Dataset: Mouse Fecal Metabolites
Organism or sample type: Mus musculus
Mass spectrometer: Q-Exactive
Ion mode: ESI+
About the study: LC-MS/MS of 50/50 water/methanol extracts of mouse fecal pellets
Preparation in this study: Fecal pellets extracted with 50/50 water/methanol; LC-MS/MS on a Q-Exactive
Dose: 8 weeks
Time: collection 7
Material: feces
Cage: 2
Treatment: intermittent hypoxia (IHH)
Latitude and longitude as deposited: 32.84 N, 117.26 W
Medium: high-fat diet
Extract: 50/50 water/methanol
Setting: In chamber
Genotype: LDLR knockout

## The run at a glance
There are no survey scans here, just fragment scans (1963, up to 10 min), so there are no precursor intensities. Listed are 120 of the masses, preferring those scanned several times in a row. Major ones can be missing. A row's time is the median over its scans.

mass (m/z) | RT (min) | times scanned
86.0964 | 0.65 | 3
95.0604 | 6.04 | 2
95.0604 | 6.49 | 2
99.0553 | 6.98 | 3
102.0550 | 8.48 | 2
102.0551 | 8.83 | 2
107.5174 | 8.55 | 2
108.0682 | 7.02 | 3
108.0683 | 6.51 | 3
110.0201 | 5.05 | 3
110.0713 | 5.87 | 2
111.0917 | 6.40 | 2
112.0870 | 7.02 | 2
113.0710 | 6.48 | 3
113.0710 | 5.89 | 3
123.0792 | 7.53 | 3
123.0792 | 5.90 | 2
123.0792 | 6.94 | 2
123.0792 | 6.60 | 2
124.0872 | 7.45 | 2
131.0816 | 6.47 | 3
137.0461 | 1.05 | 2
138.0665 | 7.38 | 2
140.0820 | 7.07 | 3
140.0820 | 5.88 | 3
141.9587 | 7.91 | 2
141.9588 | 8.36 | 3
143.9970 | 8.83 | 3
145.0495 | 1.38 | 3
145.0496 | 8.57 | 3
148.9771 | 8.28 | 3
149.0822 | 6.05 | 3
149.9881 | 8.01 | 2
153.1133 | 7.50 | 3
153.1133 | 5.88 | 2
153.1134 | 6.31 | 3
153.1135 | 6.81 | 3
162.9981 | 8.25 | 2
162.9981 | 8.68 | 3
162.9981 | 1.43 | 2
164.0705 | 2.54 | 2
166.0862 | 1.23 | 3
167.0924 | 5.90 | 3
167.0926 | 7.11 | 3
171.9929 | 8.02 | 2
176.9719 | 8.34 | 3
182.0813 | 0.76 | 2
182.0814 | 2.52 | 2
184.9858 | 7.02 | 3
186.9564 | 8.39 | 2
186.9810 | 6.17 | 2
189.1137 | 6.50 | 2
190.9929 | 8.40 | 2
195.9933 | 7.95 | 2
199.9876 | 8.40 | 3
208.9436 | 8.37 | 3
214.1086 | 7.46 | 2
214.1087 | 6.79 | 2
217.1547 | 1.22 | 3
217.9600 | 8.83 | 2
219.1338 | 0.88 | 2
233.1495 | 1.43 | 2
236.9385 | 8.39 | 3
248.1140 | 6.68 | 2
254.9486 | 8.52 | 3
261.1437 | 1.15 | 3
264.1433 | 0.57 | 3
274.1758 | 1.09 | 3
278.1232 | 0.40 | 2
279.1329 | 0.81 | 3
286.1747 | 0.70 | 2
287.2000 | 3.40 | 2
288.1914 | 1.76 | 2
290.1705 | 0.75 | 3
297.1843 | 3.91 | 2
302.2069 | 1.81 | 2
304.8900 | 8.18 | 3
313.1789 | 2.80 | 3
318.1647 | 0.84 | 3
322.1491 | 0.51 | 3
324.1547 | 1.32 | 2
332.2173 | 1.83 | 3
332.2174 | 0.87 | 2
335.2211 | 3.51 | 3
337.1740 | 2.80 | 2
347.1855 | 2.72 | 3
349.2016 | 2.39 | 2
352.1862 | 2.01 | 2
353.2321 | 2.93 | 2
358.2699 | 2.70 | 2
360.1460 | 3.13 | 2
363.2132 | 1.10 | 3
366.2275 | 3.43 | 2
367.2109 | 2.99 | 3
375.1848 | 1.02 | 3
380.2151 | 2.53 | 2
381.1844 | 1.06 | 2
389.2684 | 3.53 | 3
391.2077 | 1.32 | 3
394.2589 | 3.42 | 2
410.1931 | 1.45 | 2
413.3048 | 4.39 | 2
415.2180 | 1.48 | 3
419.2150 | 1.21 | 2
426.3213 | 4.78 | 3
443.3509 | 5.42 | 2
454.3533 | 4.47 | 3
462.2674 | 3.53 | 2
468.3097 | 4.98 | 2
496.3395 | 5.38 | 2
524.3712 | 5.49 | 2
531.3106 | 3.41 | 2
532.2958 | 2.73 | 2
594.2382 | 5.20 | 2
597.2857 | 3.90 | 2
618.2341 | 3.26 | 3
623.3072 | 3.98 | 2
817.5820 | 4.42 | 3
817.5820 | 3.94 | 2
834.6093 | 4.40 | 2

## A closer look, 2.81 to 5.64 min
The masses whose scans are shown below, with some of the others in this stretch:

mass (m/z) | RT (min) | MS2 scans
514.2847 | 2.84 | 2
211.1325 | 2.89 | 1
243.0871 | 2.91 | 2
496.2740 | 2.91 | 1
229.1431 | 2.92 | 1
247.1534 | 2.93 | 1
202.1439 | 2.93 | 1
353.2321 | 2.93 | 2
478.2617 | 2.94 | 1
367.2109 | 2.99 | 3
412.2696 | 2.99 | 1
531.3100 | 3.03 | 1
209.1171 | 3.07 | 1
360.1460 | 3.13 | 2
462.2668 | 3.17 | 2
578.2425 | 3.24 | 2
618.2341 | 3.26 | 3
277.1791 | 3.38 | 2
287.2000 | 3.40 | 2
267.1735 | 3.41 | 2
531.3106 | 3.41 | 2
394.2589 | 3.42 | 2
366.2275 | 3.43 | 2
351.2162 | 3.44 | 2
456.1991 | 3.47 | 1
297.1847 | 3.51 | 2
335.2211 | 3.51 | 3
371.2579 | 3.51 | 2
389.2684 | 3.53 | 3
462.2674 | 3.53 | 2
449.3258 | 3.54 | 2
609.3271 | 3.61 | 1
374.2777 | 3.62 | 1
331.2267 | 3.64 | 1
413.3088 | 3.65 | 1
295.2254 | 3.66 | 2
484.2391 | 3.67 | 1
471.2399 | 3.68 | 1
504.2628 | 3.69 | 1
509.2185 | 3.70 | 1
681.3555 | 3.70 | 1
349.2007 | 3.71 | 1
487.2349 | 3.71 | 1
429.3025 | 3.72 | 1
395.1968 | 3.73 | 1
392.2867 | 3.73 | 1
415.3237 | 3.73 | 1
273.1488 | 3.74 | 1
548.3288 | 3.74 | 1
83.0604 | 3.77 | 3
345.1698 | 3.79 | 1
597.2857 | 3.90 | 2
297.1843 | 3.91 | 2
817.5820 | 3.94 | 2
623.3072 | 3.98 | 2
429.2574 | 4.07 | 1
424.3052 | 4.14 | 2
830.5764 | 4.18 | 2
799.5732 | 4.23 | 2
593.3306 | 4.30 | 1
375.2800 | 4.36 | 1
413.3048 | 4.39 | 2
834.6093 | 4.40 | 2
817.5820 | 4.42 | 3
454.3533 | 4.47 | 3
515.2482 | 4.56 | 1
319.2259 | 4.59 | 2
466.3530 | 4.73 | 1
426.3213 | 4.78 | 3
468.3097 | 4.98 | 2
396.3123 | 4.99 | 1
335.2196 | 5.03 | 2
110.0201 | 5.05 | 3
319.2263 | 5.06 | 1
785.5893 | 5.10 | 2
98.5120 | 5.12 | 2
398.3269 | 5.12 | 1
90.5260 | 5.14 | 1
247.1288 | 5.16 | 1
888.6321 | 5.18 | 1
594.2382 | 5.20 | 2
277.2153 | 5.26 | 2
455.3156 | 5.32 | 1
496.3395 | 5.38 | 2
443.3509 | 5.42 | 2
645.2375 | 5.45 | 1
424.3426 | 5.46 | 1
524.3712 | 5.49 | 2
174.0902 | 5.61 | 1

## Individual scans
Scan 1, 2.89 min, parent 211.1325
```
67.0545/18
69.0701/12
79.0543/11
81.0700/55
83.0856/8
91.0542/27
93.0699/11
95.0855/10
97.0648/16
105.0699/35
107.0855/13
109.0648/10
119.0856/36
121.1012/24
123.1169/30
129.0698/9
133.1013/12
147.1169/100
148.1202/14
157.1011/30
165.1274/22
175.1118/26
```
The ion is C12H19O3+. May be an in-source fragment.
Peaks: 67.0545: C5H7+ | 69.0701: C5H9+ | 79.0543: C6H7+ | 81.0700: C6H9+ | 83.0856: C6H11+ | 91.0542: C7H7+ | 93.0699: C7H9+ | 95.0855: C7H11+ | 97.0648: C6H9O+ | 105.0699: C8H9+ | 107.0855: C8H11+ | 109.0648: C7H9O+ | 119.0856: C9H11+ | 121.1012: C9H13+ | 123.1169: C9H15+ | 129.0698: C10H9+ | 133.1013: C10H13+ | 147.1169: C11H15+ | 157.1011: C12H13+ | 165.1274: C11H17O+ | 175.1118: C12H15O+

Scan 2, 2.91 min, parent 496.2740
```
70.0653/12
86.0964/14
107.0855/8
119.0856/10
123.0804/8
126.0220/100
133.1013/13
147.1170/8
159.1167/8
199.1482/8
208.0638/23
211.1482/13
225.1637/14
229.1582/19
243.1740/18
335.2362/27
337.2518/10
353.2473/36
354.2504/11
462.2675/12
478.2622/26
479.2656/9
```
Ion C26H42NO6S+, likely [M+H]+ of C26H41NO6S; structure open. Likely class: Steroids and steroid derivatives.
Peaks: 70.0653: C4H8N+ | 86.0964: C5H12N+ | 107.0855: C8H11+ | 119.0856: C9H11+ | 123.0804: C8H11O+ | 126.0220: C2H8NO3S+ | 133.1013: C10H13+ | 147.1170: C11H15+ | 159.1167: C12H15+ | 199.1482: C15H19+ | 208.0638: C7H14NO4S+ | 211.1482: C16H19+ | 225.1637: C17H21+ | 229.1582: C16H21O+ | 243.1740: C17H23O+ | 335.2362: C24H31O+ | 337.2518: C24H33O+ | 353.2473: C24H33O2+ | 478.2622: C26H40NO5S+
Chance of each structure for C26H41NO6S [M+H]+: 12% CC(CCC(=O)NCCS(=O)(=O)O)C1CCC2C3CCC4CC(=O)CCC4(C)C3=CC(O)C12C (in silico) | 4% CC(CCC(=O)NCCS(=O)(=O)O)C1CCC2C3CC(O)C4=CC(=O)CCC4(C)C3CCC12C (in silico) | 84% none of these

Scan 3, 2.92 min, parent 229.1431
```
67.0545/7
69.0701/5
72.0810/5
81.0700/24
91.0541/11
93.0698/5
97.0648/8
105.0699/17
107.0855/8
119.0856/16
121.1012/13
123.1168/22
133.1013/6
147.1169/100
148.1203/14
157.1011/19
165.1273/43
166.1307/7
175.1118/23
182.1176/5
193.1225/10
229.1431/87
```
The ion is C12H21O4+.
Peaks: 67.0545: C5H7+ | 69.0701: C5H9+ | 81.0700: C6H9+ | 91.0541: C7H7+ | 93.0698: C7H9+ | 97.0648: C6H9O+ | 105.0699: C8H9+ | 107.0855: C8H11+ | 119.0856: C9H11+ | 121.1012: C9H13+ | 123.1168: C9H15+ | 133.1013: C10H13+ | 147.1169: C11H15+ | 157.1011: C12H13+ | 165.1273: C11H17O+ | 175.1118: C12H15O+ | 193.1225: C12H17O2+ | 229.1431: precursor

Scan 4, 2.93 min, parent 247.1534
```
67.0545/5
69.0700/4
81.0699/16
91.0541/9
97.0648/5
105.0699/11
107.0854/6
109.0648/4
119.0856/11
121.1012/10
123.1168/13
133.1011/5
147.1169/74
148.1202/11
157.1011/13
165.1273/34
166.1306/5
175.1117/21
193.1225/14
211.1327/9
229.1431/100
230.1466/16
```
Ion C12H23O5+, likely [M+H]+ of C12H22O5; structure open.
Peaks: 67.0545: C5H7+ | 69.0700: C5H9+ | 81.0699: C6H9+ | 91.0541: C7H7+ | 97.0648: C6H9O+ | 105.0699: C8H9+ | 107.0854: C8H11+ | 119.0856: C9H11+ | 121.1012: C9H13+ | 123.1168: C9H15+ | 133.1011: C10H13+ | 147.1169: C11H15+ | 157.1011: C12H13+ | 165.1273: C11H17O+ | 175.1117: C12H15O+ | 193.1225: C12H17O2+ | 211.1327: C12H19O3+ | 229.1431: C12H21O4+
Chance of each structure for C12H22O5 [M+H]+: 43% 3-hydroxydodecanedioic acid, O=C(O)CCCCCCCCC(O)CC(=O)O | 8% 6-hydroxydodecanedioic acid, O=C(O)CCCCCC(O)CCCCC(=O)O | 5% 5-hydroxydodecanedioic acid, O=C(O)CCCCCCC(O)CCCC(=O)O | 44% none of these

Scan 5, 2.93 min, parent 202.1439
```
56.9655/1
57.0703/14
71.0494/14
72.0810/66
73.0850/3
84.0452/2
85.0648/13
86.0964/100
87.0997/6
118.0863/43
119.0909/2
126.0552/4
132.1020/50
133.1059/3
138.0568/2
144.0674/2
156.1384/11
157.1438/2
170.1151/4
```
Ion C10H20NO3+, likely [M+H]+ of C10H19NO3; structure open. Likely class: Carboxylic acids and derivatives.
Peaks: 57.0703: C4H9+ | 71.0494: C4H7O+ | 72.0810: C4H10N+ | 85.0648: C5H9O+ | 86.0964: C5H12N+ | 118.0863: C5H12NO2+ | 132.1020: C6H14NO2+ | 156.1384: C9H18NO+

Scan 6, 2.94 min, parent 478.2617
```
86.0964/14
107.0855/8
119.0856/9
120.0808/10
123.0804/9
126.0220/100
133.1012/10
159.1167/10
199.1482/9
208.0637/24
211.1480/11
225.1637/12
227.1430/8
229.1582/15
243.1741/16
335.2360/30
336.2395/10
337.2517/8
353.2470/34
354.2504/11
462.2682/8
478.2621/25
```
Appears at about the same time as scan 2, and the two masses fit one molecule, C26H41NO6S, as [M+H]+ there and [M+H-H2O]+ here. That would make the ion C26H40NO5S+.
Peaks: 86.0964: C5H12N+ | 107.0855: C8H11+ | 119.0856: C9H11+ | 120.0808: C8H10N+ | 123.0804: C8H11O+ | 126.0220: C2H8NO3S+ | 133.1012: C10H13+ | 159.1167: C12H15+ | 199.1482: C15H19+ | 208.0637: C7H14NO4S+ | 211.1480: C16H19+ | 225.1637: C17H21+ | 227.1430: C16H19O+ | 229.1582: C16H21O+ | 243.1741: C17H23O+ | 335.2360: C24H31O+ | 337.2517: C24H33O+ | 353.2470: C24H33O2+ | 478.2621: precursor

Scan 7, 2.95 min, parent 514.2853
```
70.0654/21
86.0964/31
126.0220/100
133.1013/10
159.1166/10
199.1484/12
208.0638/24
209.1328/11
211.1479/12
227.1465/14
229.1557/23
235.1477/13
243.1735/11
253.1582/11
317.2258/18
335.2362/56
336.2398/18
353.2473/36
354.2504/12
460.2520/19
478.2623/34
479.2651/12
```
C26H43NO7S, [M+H]+: C12(C)C(O)CC3C(C(O)CC4CC(=O)CCC43C)C1CCC2C(C)CCC(=O)NCCS(=O)(=O)O or an isomer (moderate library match).
Peaks: 126.0220: C2H8NO3S+ | 159.1166: C12H15+ | 199.1484: C15H19+ | 208.0638: C7H14NO4S+ | 209.1328: C16H17+ | 211.1479: C16H19+ | 227.1465: C13H23OS+ | 235.1477: C18H19+ | 243.1735: C17H23O+ | 253.1582: C18H21O+ | 317.2258: C24H29+ | 335.2362: C24H31O+ | 353.2473: C24H33O2+ | 460.2520: C26H38NO4S+ | 478.2623: C26H40NO5S+

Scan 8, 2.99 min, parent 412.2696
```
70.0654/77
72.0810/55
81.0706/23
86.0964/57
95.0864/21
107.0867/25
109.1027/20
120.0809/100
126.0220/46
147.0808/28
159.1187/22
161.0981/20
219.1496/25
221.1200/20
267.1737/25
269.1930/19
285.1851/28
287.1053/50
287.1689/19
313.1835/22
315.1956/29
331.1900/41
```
Best ion formula, uncertain: C22H38NO6+.
Peaks: 81.0706: C6H9+ | 95.0864: C7H11+ | 107.0867: C8H11+ | 147.0808: C10H11O+ | 221.1200: C16H15N+• | 267.1737: C19H23O+ | 285.1851: C19H25O2+ | 315.1956: C20H27O3+ | 331.1900: C20H27O4+

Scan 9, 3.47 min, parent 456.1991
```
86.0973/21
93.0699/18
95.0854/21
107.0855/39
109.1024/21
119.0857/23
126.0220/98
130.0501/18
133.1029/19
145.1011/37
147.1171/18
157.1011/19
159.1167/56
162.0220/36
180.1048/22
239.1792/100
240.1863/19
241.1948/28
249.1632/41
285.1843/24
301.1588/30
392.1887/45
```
Best ion formula, uncertain: C20H30N3O9+. This spectrum alone may not be enough to confirm it.
Peaks: 86.0973: C5H12N+ | 93.0699: C7H9+ | 95.0854: C7H11+ | 107.0855: C8H11+ | 119.0857: C9H11+ | 130.0501: C5H8NO3+ | 145.1011: C11H13+ | 147.1171: C11H15+ | 157.1011: C12H13+ | 159.1167: C12H15+ | 239.1792: C18H23+ | 240.1863: C18H24+• | 241.1948: C18H25+ | 249.1632: C19H21+ | 285.1843: C19H25O2+ | 301.1588: C10H25N2O8+

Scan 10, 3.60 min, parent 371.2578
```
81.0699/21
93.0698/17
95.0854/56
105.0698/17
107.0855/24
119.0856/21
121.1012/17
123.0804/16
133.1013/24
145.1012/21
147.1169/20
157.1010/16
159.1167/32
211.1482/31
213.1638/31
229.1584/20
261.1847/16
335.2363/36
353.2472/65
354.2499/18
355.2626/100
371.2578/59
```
The ion is C24H35O3+. Likely class: Steroids and steroid derivatives.
Peaks: 81.0699: C6H9+ | 93.0698: C7H9+ | 95.0854: C7H11+ | 105.0698: C8H9+ | 107.0855: C8H11+ | 119.0856: C9H11+ | 121.1012: C9H13+ | 123.0804: C8H11O+ | 133.1013: C10H13+ | 145.1012: C11H13+ | 147.1169: C11H15+ | 157.1010: C12H13+ | 159.1167: C12H15+ | 211.1482: C16H19+ | 213.1638: C16H21+ | 229.1584: C16H21O+ | 261.1847: C17H25O2+ | 335.2363: C24H31O+ | 353.2472: C24H33O2+ | 371.2578: precursor

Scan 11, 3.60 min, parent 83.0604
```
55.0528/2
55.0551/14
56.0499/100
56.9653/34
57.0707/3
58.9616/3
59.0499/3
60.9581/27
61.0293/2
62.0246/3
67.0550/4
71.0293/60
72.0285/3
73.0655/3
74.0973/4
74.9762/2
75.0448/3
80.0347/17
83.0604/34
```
The ion is C4H7N2+. This scan alone may not settle the call.

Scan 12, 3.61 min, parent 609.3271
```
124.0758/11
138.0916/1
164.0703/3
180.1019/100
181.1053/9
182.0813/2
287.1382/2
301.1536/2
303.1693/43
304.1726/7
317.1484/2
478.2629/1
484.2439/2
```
Best ion formula, uncertain: C33H45N4O7+. Likely class: Tetrapyrroles and derivatives.
Peaks: 124.0758: C7H10NO+ | 180.1019: C10H14NO2+ | 303.1693: C17H23N2O3+

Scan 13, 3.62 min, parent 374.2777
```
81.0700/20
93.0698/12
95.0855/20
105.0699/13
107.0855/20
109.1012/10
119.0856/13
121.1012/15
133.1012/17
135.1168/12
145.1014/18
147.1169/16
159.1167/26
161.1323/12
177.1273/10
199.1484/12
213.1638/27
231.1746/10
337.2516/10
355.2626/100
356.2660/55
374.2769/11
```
The ion is C24H37O3+. Likely class: Steroids and steroid derivatives. The selected precursor is its M+1 isotope peak.

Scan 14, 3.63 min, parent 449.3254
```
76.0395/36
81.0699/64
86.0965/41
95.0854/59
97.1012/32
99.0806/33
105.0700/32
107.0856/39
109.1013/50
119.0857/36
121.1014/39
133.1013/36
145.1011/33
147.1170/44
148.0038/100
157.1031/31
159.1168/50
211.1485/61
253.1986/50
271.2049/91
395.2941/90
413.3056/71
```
Precursor loses 2 H2O to 413.3056, 3 H2O to 395.2941. Low-mass fragments fit 159.1168 C12H15+, 147.1170 C11H15+, 145.1011 C11H13+, 133.1013 C10H13+, 121.1014 C9H13+, 119.0857 C9H11+, 109.1013 C8H13+, 107.0856 C8H11+, 105.0700 C8H9+, 97.1012 C7H13+, 95.0854 C7H11+, 86.0965 C5H12N+, 81.0699 C6H9+, 76.0395 C2H6NO2+. Formula: undetermined. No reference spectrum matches.

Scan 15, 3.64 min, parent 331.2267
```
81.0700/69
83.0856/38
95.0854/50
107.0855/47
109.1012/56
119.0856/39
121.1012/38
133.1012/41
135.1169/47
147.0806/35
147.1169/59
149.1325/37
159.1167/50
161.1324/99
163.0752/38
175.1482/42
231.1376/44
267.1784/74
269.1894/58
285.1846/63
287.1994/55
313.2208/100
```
Precursor loses C2H6O to 285.1846. Low-mass fragments fit 161.1324 C12H17+, 159.1167 C12H15+, 149.1325 C11H17+, 147.1169 C11H15+, 135.1169 C10H15+, 133.1012 C10H13+, 121.1012 C9H13+, 119.0856 C9H11+, 109.1012 C8H13+, 107.0855 C8H11+, 95.0854 C7H11+, 83.0856 C6H11+, 81.0700 C6H9+. Formula: undetermined. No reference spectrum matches.

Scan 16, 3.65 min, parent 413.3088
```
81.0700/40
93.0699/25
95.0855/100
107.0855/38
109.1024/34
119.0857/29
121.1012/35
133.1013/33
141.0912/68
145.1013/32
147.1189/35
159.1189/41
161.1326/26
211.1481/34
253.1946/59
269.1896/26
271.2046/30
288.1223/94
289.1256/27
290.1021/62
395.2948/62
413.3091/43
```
Low-mass fragments fit 161.1326 C12H17+, 145.1013 C11H13+, 133.1013 C10H13+, 121.1012 C9H13+, 119.0857 C9H11+, 107.0855 C8H11+, 95.0855 C7H11+, 93.0699 C7H9+, 81.0700 C6H9+. Formula: undetermined. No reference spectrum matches.

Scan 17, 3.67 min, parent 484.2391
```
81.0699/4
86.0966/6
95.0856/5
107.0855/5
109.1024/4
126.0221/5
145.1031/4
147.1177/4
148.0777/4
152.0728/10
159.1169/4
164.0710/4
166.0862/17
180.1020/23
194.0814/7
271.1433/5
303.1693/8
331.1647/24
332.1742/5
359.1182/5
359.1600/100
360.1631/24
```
Low-mass fragments fit 95.0856 C7H11+, 86.0966 C5H12N+. Formula: undetermined. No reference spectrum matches.

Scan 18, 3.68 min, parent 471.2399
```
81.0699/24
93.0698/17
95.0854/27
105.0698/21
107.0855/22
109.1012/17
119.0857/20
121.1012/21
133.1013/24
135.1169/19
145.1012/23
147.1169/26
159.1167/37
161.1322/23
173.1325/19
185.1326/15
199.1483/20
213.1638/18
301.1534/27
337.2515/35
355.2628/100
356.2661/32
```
Best ion formula, uncertain: C24H39O7S+. Likely class: Steroids and steroid derivatives.
Peaks: 81.0699: C6H9+ | 93.0698: C7H9+ | 95.0854: C7H11+ | 105.0698: C8H9+ | 107.0855: C8H11+ | 109.1012: C8H13+ | 119.0857: C9H11+ | 121.1012: C9H13+ | 133.1013: C10H13+ | 135.1169: C10H15+ | 145.1012: C11H13+ | 147.1169: C11H15+ | 159.1167: C12H15+ | 161.1322: C12H17+ | 173.1325: C13H17+ | 185.1326: C14H17+ | 199.1483: C15H19+ | 213.1638: C16H21+

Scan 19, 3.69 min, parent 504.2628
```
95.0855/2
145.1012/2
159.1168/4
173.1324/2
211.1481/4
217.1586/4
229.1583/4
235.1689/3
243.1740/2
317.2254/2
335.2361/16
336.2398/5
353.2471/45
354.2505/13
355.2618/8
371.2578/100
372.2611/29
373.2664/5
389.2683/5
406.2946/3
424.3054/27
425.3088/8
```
Best ion formula, uncertain: C24H42NO8S+.

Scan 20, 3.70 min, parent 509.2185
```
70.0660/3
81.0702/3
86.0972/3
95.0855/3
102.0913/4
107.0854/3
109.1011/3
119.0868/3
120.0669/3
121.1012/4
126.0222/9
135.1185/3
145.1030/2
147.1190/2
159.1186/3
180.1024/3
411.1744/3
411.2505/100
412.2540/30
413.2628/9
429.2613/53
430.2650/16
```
Ion C24H38NaO8S+, likely [M+Na]+ of C24H38O8S; structure open. Likely class: Steroids and steroid derivatives. This scan alone may not settle the call.
Peaks: 121.1012: C9H13+ | 411.2505: C24H36NaO4+ | 429.2613: C24H38NaO5+

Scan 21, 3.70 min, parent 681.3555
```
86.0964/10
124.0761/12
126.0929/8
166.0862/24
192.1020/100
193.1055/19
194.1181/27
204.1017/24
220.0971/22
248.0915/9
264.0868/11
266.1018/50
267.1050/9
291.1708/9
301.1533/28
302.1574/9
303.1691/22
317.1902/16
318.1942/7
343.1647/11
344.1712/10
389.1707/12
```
Low-mass fragments fit 86.0964 C5H12N+. Formula: undetermined. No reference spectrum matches.

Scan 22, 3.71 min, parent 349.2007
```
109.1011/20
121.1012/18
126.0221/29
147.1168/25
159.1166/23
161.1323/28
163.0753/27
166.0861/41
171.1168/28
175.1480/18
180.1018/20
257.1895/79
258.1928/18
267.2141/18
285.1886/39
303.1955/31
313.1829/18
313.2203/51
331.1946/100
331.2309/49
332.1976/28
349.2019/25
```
Ion C20H29O5+, likely [M+H]+ of C20H28O5; structure open. This scan alone may not settle the call.
Peaks: 109.1011: C8H13+ | 121.1012: C9H13+ | 147.1168: C11H15+ | 159.1166: C12H15+ | 161.1323: C12H17+ | 163.0753: C10H11O2+ | 171.1168: C13H15+ | 175.1480: C13H19+ | 257.1895: C18H25O+ | 303.1955: C19H27O3+ | 349.2019: precursor
Chance of each structure for C20H28O5 [M+H]+: 20% Gibberellin A14, C=C1CC23CC1CCC2C1(C)CCC(O)C(C)(C(=O)O)C1C3C(=O)O | 80% none of these

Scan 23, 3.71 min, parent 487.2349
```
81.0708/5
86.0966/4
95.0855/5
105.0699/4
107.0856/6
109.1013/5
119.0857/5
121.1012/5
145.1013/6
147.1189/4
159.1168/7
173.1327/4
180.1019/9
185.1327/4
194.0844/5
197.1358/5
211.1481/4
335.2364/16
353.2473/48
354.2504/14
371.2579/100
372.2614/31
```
Elutes with scan 20, and the two masses fit one molecule, C24H38O8S, as [M+Na]+ there and [M+H]+ here. The ion is then C24H39O8S+.

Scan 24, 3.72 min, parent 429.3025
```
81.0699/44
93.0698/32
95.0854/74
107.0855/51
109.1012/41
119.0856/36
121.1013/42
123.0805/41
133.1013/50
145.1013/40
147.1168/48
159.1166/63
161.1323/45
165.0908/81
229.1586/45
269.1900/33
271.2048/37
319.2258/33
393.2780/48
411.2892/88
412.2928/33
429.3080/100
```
Candidate ion formulas, none certain: C27H41O4+, score 0.67. Under C27H41O4+: peaks explained: 411.2892 C27H39O3+, 393.2780 C27H37O2+, 319.2258 C20H31O3+, 271.2048 C19H27O+, 269.1900 C19H25O+, 229.1586 C16H21O+, 165.0908 C10H13O2+, 161.1323 C12H17+, 159.1166 C12H15+, 147.1168 C11H15+, 145.1013 C11H13+, 133.1013 C10H13+, 123.0805 C8H11O+, 121.1013 C9H13+, 119.0856 C9H11+, 109.1012 C8H13+, 107.0855 C8H11+, 95.0854 C7H11+, 93.0698 C7H9+, 81.0699 C6H9+. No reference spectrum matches.

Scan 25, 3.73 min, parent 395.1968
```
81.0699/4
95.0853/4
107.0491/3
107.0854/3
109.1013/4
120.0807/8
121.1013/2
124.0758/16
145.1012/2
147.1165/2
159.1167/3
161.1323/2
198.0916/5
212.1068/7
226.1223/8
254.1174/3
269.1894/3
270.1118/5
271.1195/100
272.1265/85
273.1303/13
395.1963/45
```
Best ion formula, uncertain: C23H27N2O4+.
Peaks: 81.0699: C6H9+ | 95.0853: C7H11+ | 109.1013: C8H13+ | 120.0807: C8H10N+ | 124.0758: C7H10NO+ | 198.0916: C13H12NO+ | 212.1068: C14H14NO+ | 226.1223: C15H16NO+ | 270.1118: C16H16NO3+ | 271.1195: C16H17NO3+• | 272.1265: C16H18NO3+ | 395.1963: precursor

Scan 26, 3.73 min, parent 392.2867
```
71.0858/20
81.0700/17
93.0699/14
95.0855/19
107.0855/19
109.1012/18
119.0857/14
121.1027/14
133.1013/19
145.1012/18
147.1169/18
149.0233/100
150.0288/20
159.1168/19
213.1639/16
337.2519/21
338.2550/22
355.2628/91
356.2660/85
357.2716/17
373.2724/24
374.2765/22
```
The ion is C24H39O4+. Likely class: Steroids and steroid derivatives. The selected precursor is its M+1 isotope peak.

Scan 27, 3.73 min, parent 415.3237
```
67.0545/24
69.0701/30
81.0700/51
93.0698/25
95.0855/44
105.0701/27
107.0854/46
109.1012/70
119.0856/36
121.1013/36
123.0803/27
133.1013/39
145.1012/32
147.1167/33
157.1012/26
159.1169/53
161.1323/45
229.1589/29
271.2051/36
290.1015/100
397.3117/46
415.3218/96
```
Precursor loses H2O to 397.3117. Low-mass fragments fit 161.1323 C12H17+, 159.1169 C12H15+, 157.1012 C12H13+, 147.1167 C11H15+, 145.1012 C11H13+, 133.1013 C10H13+, 121.1013 C9H13+, 119.0856 C9H11+, 109.1012 C8H13+, 107.0854 C8H11+, 105.0701 C8H9+, 95.0855 C7H11+, 93.0698 C7H9+, 81.0700 C6H9+, 69.0701 C5H9+, 67.0545 C5H7+. Formula: undetermined. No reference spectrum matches.

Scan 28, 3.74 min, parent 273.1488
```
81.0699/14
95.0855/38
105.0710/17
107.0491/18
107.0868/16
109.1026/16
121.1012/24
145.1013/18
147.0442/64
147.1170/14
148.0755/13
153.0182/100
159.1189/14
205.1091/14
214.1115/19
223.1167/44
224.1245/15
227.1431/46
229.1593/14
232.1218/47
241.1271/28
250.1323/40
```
Best ion formula, uncertain: C17H21O3+.

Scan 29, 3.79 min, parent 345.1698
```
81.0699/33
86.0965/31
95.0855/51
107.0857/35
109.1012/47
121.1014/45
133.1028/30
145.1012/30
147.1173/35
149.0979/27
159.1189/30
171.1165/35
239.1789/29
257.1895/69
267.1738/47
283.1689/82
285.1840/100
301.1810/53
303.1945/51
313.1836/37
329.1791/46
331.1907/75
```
Precursor loses CO2 to 301.1810. Low-mass fragments fit 171.1165 C13H15+, 147.1173 C11H15+, 145.1012 C11H13+, 121.1014 C9H13+, 109.1012 C8H13+, 107.0857 C8H11+, 95.0855 C7H11+, 86.0965 C5H12N+, 81.0699 C6H9+. Formula: undetermined. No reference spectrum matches.

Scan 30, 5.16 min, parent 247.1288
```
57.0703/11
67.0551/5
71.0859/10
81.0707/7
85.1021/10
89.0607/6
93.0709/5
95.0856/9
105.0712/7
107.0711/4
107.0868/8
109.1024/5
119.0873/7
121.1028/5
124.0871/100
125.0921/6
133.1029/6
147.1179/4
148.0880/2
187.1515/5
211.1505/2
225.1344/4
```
Low-mass fragments fit 95.0856 C7H11+, 89.0607 C4H9O2+, 85.1021 C6H13+, 81.0707 C6H9+, 71.0859 C5H11+, 57.0703 C4H9+. Formula: undetermined. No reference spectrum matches.

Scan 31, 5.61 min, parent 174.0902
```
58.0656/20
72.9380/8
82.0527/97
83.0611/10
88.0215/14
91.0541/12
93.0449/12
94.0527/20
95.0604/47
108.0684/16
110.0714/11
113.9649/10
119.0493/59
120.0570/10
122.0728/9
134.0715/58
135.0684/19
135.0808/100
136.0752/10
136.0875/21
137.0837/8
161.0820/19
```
Low-mass fragments fit 91.0541 C7H7+, 58.0656 C3H8N+. Formula: undetermined. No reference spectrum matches.

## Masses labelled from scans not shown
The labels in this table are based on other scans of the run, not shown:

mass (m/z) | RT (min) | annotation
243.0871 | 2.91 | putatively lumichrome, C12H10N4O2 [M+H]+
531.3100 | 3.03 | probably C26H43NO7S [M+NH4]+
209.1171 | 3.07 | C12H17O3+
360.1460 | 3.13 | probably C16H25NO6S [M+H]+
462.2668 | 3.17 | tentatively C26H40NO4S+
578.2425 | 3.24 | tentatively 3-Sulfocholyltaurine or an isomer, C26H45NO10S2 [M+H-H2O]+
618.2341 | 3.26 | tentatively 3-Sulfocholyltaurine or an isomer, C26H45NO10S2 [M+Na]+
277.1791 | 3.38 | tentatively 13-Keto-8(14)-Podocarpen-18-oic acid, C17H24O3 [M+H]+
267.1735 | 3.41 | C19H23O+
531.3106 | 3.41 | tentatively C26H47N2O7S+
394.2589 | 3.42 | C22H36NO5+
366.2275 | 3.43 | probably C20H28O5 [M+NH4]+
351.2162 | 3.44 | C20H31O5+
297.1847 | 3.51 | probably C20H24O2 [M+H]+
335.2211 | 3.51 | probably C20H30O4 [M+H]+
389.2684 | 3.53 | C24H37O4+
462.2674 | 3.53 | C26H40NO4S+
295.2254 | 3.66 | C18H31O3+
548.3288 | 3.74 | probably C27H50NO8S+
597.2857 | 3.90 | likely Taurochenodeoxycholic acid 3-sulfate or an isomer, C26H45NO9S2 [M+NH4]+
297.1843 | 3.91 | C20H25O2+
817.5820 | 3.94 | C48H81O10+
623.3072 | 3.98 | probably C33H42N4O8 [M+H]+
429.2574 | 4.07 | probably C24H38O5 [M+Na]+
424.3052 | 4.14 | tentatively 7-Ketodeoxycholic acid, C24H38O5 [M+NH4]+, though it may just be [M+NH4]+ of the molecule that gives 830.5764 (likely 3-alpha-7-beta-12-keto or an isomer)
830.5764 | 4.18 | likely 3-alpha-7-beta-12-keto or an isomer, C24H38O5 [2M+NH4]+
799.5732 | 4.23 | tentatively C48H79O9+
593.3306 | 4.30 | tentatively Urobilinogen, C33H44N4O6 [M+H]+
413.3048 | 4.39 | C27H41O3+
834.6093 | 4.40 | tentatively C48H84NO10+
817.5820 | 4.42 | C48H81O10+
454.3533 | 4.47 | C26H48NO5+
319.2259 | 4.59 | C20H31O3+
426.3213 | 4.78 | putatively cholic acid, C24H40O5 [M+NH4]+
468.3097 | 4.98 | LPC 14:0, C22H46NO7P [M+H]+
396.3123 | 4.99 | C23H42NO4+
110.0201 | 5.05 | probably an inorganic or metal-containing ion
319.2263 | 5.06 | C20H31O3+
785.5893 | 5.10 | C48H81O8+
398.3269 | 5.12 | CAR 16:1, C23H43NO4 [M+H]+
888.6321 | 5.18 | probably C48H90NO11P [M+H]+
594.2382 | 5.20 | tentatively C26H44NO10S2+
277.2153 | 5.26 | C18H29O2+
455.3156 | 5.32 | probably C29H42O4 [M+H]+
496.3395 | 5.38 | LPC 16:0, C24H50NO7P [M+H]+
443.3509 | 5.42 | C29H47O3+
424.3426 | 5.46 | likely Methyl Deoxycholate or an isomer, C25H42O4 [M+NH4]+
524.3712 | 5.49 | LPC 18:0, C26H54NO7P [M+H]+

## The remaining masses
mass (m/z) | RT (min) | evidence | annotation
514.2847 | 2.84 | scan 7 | tentatively CC(CCC(=O)NCCS(=O)(=O)O)C1CCC2C3C(O)CC4CC(=O)CCC4(C)C3CC(O)C12C or an isomer, C26H43NO7S [M+H]+
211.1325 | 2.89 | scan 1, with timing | probably [M+H-2H2O]+ of the molecule that gives 247.1534 (C12H22O5)
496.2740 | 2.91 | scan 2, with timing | probably [M+H-H2O]+ of the molecule that gives 514.2847 (C26H43NO7S)
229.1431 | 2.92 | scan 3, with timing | probably [M+H-H2O]+ of the molecule that gives 247.1534 (C12H22O5)
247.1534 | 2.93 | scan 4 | probably C12H22O5 [M+H]+
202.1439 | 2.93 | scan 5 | probably C10H19NO3 [M+H]+
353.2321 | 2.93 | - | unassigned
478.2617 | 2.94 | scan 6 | C26H40NO5S+
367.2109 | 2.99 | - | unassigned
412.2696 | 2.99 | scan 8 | tentatively C22H38NO6+
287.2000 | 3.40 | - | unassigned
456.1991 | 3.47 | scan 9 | tentatively C20H30N3O9+
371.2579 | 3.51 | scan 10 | C24H35O3+
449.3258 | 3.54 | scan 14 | unassigned
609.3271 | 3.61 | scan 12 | tentatively C33H45N4O7+
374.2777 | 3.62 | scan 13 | perhaps an isotope peak of C24H37O3+
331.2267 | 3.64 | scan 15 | unassigned
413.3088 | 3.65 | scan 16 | unassigned
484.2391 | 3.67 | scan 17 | unassigned
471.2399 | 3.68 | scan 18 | tentatively C24H39O7S+
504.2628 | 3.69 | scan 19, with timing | probably [M+NH4]+ of the molecule that gives 509.2185 (C24H38O8S)
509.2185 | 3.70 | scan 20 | probably C24H38O8S [M+Na]+
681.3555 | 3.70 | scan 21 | unassigned
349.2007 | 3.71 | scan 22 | probably C20H28O5 [M+H]+
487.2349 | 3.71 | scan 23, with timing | probably [M+H]+ of the molecule that gives 509.2185 (C24H38O8S)
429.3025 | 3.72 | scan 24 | unassigned
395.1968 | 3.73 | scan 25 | tentatively C23H27N2O4+
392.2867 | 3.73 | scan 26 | perhaps an isotope peak of C24H39O4+
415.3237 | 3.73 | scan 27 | unassigned
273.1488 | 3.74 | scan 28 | tentatively C17H21O3+
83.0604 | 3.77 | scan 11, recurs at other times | probably C4H7N2+ (perhaps background, or a peak's tail)
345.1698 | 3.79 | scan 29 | unassigned
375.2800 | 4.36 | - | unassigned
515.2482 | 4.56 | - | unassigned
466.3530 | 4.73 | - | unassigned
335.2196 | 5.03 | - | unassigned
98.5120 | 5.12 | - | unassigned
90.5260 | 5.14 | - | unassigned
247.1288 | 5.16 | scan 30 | unassigned
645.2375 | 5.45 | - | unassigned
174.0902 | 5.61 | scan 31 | unassigned

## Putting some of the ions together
- At 2.84 min, 2 masses probably come from one molecule, tentatively CC(CCC(=O)NCCS(=O)(=O)O)C1CCC2C3C(O)CC4CC(=O)CCC4(C)C3CC(O)C12C or an isomer (C26H43NO7S): 514.2847 [M+H]+ and 496.2740 [M+H-H2O]+.
- At 2.93 min, 3 masses probably come from one molecule, C12H22O5: 247.1534 [M+H]+, 229.1431 [M+H-H2O]+ and 211.1325 [M+H-2H2O]+.
- At 3.70 min, 3 masses probably come from one molecule, C24H38O8S: 509.2185 [M+Na]+, 487.2349 [M+H]+ and 504.2628 [M+NH4]+.